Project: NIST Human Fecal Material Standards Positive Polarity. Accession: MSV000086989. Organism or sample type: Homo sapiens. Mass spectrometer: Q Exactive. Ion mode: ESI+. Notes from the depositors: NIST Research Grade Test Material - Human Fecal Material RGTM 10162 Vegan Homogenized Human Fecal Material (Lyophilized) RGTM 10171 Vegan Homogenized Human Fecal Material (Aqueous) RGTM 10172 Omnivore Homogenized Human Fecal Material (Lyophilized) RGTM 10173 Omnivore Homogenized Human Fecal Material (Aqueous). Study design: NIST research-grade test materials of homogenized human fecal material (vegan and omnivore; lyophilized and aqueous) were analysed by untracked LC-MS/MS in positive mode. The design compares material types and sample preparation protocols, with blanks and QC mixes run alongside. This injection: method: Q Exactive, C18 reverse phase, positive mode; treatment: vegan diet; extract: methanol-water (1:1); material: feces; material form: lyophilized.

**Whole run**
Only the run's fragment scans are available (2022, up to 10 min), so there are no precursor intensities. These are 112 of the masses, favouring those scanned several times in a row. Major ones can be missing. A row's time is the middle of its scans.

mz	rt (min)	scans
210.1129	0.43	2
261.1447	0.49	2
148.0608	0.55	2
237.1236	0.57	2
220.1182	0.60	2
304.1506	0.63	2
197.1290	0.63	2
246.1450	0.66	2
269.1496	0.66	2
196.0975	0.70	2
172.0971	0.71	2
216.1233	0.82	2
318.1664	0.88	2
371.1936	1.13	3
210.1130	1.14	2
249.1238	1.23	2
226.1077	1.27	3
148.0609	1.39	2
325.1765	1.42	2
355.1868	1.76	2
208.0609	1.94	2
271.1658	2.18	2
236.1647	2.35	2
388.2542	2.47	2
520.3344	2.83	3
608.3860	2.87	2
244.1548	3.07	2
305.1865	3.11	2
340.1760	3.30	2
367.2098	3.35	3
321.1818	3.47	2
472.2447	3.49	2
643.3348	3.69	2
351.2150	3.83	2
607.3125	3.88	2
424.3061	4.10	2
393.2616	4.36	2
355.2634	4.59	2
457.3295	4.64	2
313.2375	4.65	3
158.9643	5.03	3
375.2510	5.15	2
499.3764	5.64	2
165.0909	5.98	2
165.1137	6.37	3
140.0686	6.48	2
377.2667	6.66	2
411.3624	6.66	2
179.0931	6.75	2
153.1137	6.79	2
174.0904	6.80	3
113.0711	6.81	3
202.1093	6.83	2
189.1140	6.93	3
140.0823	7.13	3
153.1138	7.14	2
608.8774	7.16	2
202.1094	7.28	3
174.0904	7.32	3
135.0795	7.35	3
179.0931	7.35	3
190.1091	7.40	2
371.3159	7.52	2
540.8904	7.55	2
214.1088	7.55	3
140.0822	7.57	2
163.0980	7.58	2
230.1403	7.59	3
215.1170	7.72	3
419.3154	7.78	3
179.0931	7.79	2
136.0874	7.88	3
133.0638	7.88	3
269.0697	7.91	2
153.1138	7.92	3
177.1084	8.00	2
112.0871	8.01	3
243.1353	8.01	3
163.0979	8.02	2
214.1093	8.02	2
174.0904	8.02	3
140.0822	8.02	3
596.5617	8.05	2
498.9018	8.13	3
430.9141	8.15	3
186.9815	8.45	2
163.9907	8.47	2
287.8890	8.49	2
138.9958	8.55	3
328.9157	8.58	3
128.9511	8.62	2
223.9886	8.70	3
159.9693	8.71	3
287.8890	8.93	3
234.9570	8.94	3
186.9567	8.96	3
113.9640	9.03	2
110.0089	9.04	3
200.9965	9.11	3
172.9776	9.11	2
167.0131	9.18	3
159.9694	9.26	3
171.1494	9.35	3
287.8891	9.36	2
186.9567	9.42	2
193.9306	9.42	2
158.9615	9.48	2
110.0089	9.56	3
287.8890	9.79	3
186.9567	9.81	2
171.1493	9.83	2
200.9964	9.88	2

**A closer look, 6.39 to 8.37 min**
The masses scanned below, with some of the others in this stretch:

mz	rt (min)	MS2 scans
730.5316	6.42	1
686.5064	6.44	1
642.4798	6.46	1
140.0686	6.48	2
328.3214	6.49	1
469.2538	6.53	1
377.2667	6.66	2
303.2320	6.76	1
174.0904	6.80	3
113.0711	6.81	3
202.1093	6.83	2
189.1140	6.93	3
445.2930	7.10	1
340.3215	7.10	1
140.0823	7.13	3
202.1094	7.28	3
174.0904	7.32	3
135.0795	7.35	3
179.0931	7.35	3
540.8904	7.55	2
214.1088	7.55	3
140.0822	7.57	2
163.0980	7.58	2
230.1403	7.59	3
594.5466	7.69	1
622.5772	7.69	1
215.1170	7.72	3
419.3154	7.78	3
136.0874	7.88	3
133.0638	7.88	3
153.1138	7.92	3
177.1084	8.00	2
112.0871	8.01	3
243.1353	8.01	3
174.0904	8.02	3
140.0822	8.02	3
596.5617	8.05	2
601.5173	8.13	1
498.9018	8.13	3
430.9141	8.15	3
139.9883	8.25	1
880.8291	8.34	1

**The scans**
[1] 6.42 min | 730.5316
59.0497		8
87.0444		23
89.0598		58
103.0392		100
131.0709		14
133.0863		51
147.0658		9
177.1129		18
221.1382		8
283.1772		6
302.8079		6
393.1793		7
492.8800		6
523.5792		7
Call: C36H76NO13+; most likely C36H72O13 as [M+NH4]+. No structure assigned. (p = 0.95).
Peak assignments:
- m/z 221.1382 C10H21O5+
- m/z 177.1129 C8H17O4+
- m/z 147.0658 C6H11O4+
- m/z 133.0863 C6H13O3+
- m/z 131.0709 C6H11O3+
- m/z 103.0392 C4H7O3+
- m/z 89.0598 C4H9O2+
- m/z 87.0444 C4H7O2+
- m/z 59.0497 C3H7O+
Chance of each structure for C36H72O13 [M+NH4]+:
- CCCCCCCCCCOCCOCCOCCOCCOCCOCCOCCOCCOCCOCCOCC(=O)OC(C)(C)C (0.13)
- CCCCCCCCCCCCCCOC(=O)COCCOCCOCCOCCOCCOCCOCCOCCOCCOCCO (in silico) (0.09)
- CCCCCCCCCCCCCCOCCOCCOCCOCCOCCOCCOCCOCCOCCOCCOCC(=O)O (0.08)
- something else (0.70)

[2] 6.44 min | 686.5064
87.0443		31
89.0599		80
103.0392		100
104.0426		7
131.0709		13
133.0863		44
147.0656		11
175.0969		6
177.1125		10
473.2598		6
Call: C34H72NO12+; most likely C34H68O12 as [M+NH4]+. No structure assigned. (p = 0.98). Likely class: Carboxylic acids and derivatives.
Peak assignments:
- m/z 473.2598 C20H41O12+
- m/z 177.1125 C8H17O4+
- m/z 175.0969 C8H15O4+
- m/z 147.0656 C6H11O4+
- m/z 133.0863 C6H13O3+
- m/z 131.0709 C6H11O3+
- m/z 103.0392 C4H7O3+
- m/z 89.0599 C4H9O2+
- m/z 87.0443 C4H7O2+
Chance of each structure for C34H68O12 [M+NH4]+:
- CCCCCCCCCCCCCCOCCOCCOCCOCCOCCOCCOCCOCCOCCOCC(=O)O (0.11)
- CCCCCCCCCCOCCOCCOCCOCCOCCOCCOCCOCCOCCOCC(=O)OC(C)(C)C (0.07)
- CCCCCCCCCCCCCCOC(=O)COCCOCCOCCOCCOCCOCCOCCOCCOCCO (in silico) (0.05)
- something else (0.77)

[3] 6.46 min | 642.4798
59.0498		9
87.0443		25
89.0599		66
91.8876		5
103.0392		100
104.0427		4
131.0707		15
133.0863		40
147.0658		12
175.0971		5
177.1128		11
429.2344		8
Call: C32H68NO11+; most likely C32H64O11 as [M+NH4]+. No structure assigned. (p = 0.97). Likely class: Carboxylic acids and derivatives.
Peak assignments:
- m/z 429.2344 C18H37O11+
- m/z 177.1128 C8H17O4+
- m/z 175.0971 C8H15O4+
- m/z 147.0658 C6H11O4+
- m/z 133.0863 C6H13O3+
- m/z 131.0707 C6H11O3+
- m/z 103.0392 C4H7O3+
- m/z 89.0599 C4H9O2+
- m/z 87.0443 C4H7O2+
- m/z 59.0498 C3H7O+
Chance of each structure for C32H64O11 [M+NH4]+:
- CCCCCCCCCCCCCCOC(=O)COCCOCCOCCOCCOCCOCCOCCOCCO (in silico) (0.10)
- CCCCCCCCCCOCCOCCOCCOCCOCCOCCOCCOCCOCC(=O)OC(C)(C)C (0.04)
- something else (0.86)

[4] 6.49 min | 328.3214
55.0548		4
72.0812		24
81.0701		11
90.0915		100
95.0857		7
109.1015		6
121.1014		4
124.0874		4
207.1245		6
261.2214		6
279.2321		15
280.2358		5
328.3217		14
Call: Level 3: related to the [M+H]+ ion of Palmitoylethanolamide, CCCCCCCCCCCCCCCC(=O)NCCO, with +C2H4 (+28.0313 Da). Likely C20H41NO2, observed as [M+H]+. The scaffold is a hypothesis.
Peak assignments:
- m/z 328.3217 precursor
- m/z 109.1015 C8H13+
- m/z 95.0857 C7H11+
- m/z 90.0915 C4H12NO+
- m/z 81.0701 C6H9+
- m/z 72.0812 C4H10N+
- m/z 55.0548 C4H7+

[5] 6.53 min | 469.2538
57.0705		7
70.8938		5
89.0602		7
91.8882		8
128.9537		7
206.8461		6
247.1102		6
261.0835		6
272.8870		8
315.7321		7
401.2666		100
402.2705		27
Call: By mass alone: 89.0602 C4H9O2+, 57.0705 C4H9+. No formula scored well. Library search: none.

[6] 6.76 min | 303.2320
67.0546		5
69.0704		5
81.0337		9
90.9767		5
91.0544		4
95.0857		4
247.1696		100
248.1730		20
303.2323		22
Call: Composition C20H31O2+; not identified further. (p = 1.00).
Peak assignments:
- m/z 303.2323 precursor
- m/z 247.1696 C16H23O2+
- m/z 95.0857 C7H11+
- m/z 91.0544 C7H7+
- m/z 81.0337 C5H5O+
- m/z 69.0704 C5H9+
- m/z 67.0546 C5H7+

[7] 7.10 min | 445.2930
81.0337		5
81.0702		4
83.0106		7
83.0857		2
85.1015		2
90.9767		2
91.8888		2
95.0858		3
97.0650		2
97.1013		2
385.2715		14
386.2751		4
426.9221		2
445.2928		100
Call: C25H42NaO5+; most likely C25H42O5 as [M+Na]+. No structure assigned. (p = 0.94).
Peak assignments:
- m/z 445.2928 precursor
- m/z 385.2715 C23H38NaO3+
- m/z 97.1013 C7H13+
- m/z 97.0650 C6H9O+
- m/z 95.0858 C7H11+
- m/z 85.1015 C6H13+
- m/z 83.0857 C6H11+
- m/z 83.0106 C2H4NaO2+
- m/z 81.0702 C6H9+
- m/z 81.0337 C5H5O+
Chance of each structure for C25H42O5 [M+Na]+:
- CCCCCC=CCC=CCCCCCCCC(=O)CC(COC(C)=O)OC(C)=O (0.28)
- CCCCCCCC=CCCCCCCCC=C1CC(CO)(COC(C)=O)OC1=O (0.08)
- something else (0.64)

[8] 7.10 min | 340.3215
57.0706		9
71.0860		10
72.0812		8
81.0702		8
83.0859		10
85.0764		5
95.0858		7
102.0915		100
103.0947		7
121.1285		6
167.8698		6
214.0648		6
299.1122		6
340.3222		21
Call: Composition C21H42NO2+; not identified further. (p = 1.00).
Peak assignments:
- m/z 340.3222 precursor
- m/z 102.0915 C5H12NO+
- m/z 95.0858 C7H11+
- m/z 83.0859 C6H11+
- m/z 81.0702 C6H9+
- m/z 72.0812 C4H10N+
- m/z 71.0860 C5H11+
- m/z 57.0706 C4H9+

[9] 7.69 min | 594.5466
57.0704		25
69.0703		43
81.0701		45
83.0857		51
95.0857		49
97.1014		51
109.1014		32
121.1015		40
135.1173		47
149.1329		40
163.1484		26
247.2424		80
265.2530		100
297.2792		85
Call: C37H72NO4+; most likely C37H68O4 as [M+NH4]+. No structure assigned. (p = 0.99). Likely class: Fatty Acyls.
Peak assignments:
- m/z 297.2792 C19H37O2+
- m/z 265.2530 C18H33O+
- m/z 247.2424 C18H31+
- m/z 163.1484 C12H19+
- m/z 149.1329 C11H17+
- m/z 135.1173 C10H15+
- m/z 121.1015 C9H13+
- m/z 109.1014 C8H13+
- m/z 97.1014 C7H13+
- m/z 95.0857 C7H11+
- m/z 83.0857 C6H11+
- m/z 81.0701 C6H9+
- m/z 69.0703 C5H9+
- m/z 57.0704 C4H9+
Chance of each structure for C37H68O4 [M+NH4]+:
- methyl (Z,12R)-12-[(Z)-octadec-9-enoyl]oxyoctadec-9-enoate, CCCCCCCCC=CCCCCCCCC(=O)OC(CC=CCCCCCCCC(=O)OC)CCCCCC (0.09)
- [(Z)-octadec-9-enoyl]oxymethyl (Z)-octadec-9-enoate, CCCCCCCCC=CCCCCCCCC(=O)OCOC(=O)CCCCCCCC=CCCCCCCCC (0.03)
- something else (0.88)

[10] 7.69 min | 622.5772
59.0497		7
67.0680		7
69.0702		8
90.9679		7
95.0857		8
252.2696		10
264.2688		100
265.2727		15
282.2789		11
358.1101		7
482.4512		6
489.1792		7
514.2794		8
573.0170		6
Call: C39H76NO4+; most likely C39H75NO4 as [M+H]+. No structure assigned. (p = 0.81).
Peak assignments:
- m/z 282.2789 C18H36NO+
- m/z 264.2688 C18H34N+
- m/z 252.2696 C17H34N+
- m/z 95.0857 C7H11+
- m/z 69.0702 C5H9+
- m/z 59.0497 C3H7O+

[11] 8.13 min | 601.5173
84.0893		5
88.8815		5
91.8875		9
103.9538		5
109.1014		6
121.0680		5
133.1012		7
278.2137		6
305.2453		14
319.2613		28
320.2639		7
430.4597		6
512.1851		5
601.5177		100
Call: C37H70NaO4+; most likely C37H70O4 as [M+Na]+. No structure assigned. This ion alone may not settle the call. (p = 0.92).
Peak assignments:
- m/z 601.5177 precursor
- m/z 319.2613 C19H36NaO2+
- m/z 305.2453 C18H34NaO2+
- m/z 133.1012 C10H13+
- m/z 109.1014 C8H13+

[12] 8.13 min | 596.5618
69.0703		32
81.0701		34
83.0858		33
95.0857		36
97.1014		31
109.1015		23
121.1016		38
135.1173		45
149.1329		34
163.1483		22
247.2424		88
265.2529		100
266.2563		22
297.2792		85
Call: Comes out with scan 11, and together they fit one molecule, C37H70O4, as [M+Na]+ there and [M+NH4]+ here. The ion is then C37H74NO4+.
Peak assignments:
- m/z 297.2792 C19H37O2+
- m/z 265.2529 C18H33O+
- m/z 247.2424 C18H31+
- m/z 163.1483 C12H19+
- m/z 149.1329 C11H17+
- m/z 135.1173 C10H15+
- m/z 121.1016 C9H13+
- m/z 109.1015 C8H13+
- m/z 97.1014 C7H13+
- m/z 95.0857 C7H11+
- m/z 83.0858 C6H11+
- m/z 81.0701 C6H9+
- m/z 69.0703 C5H9+

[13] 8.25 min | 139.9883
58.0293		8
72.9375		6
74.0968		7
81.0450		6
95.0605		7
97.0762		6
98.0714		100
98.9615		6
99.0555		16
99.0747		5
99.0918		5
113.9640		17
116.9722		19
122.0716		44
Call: No formula scored well. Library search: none.

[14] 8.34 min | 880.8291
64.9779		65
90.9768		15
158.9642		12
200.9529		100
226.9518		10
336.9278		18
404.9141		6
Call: Likely salt cluster ion: C11H13N2O26Na11K+. (p = 0.63)

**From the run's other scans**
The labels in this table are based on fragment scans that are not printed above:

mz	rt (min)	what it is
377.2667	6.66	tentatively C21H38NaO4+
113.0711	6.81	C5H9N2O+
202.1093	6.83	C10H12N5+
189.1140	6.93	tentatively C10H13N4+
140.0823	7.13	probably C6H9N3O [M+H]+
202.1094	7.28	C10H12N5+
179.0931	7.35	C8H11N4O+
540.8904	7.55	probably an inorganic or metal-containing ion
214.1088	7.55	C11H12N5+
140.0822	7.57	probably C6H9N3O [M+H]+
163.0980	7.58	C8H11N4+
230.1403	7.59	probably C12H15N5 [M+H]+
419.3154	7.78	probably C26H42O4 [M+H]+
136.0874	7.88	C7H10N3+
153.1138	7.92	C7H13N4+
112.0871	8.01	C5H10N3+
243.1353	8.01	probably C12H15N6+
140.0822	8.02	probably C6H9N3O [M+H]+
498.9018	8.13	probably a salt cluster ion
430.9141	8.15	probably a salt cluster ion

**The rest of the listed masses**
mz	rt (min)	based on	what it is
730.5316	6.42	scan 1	probably C36H72O13 [M+NH4]+
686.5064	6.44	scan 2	probably C34H68O12 [M+NH4]+
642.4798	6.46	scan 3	probably C32H64O11 [M+NH4]+
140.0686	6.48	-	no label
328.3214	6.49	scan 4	probably C20H41NO2 [M+H]+
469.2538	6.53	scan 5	no label
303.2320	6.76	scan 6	C20H31O2+
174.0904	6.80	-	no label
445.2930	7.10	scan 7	probably C25H42O5 [M+Na]+
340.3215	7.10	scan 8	C21H42NO2+
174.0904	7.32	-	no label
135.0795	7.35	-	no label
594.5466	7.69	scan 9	probably C37H68O4 [M+NH4]+
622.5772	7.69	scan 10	probably C39H75NO4 [M+H]+
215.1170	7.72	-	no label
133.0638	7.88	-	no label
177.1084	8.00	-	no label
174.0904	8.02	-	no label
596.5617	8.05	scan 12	probably C37H70O4 [M+NH4]+
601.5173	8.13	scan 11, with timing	probably [M+Na]+ of the molecule that gives 596.5617 (C37H70O4)
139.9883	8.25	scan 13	no label
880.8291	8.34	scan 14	probably a salt cluster ion

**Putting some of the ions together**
- At 8.05 min, 2 masses probably come from one molecule, C37H70O4: 596.5617 [M+NH4]+ and 601.5173 [M+Na]+.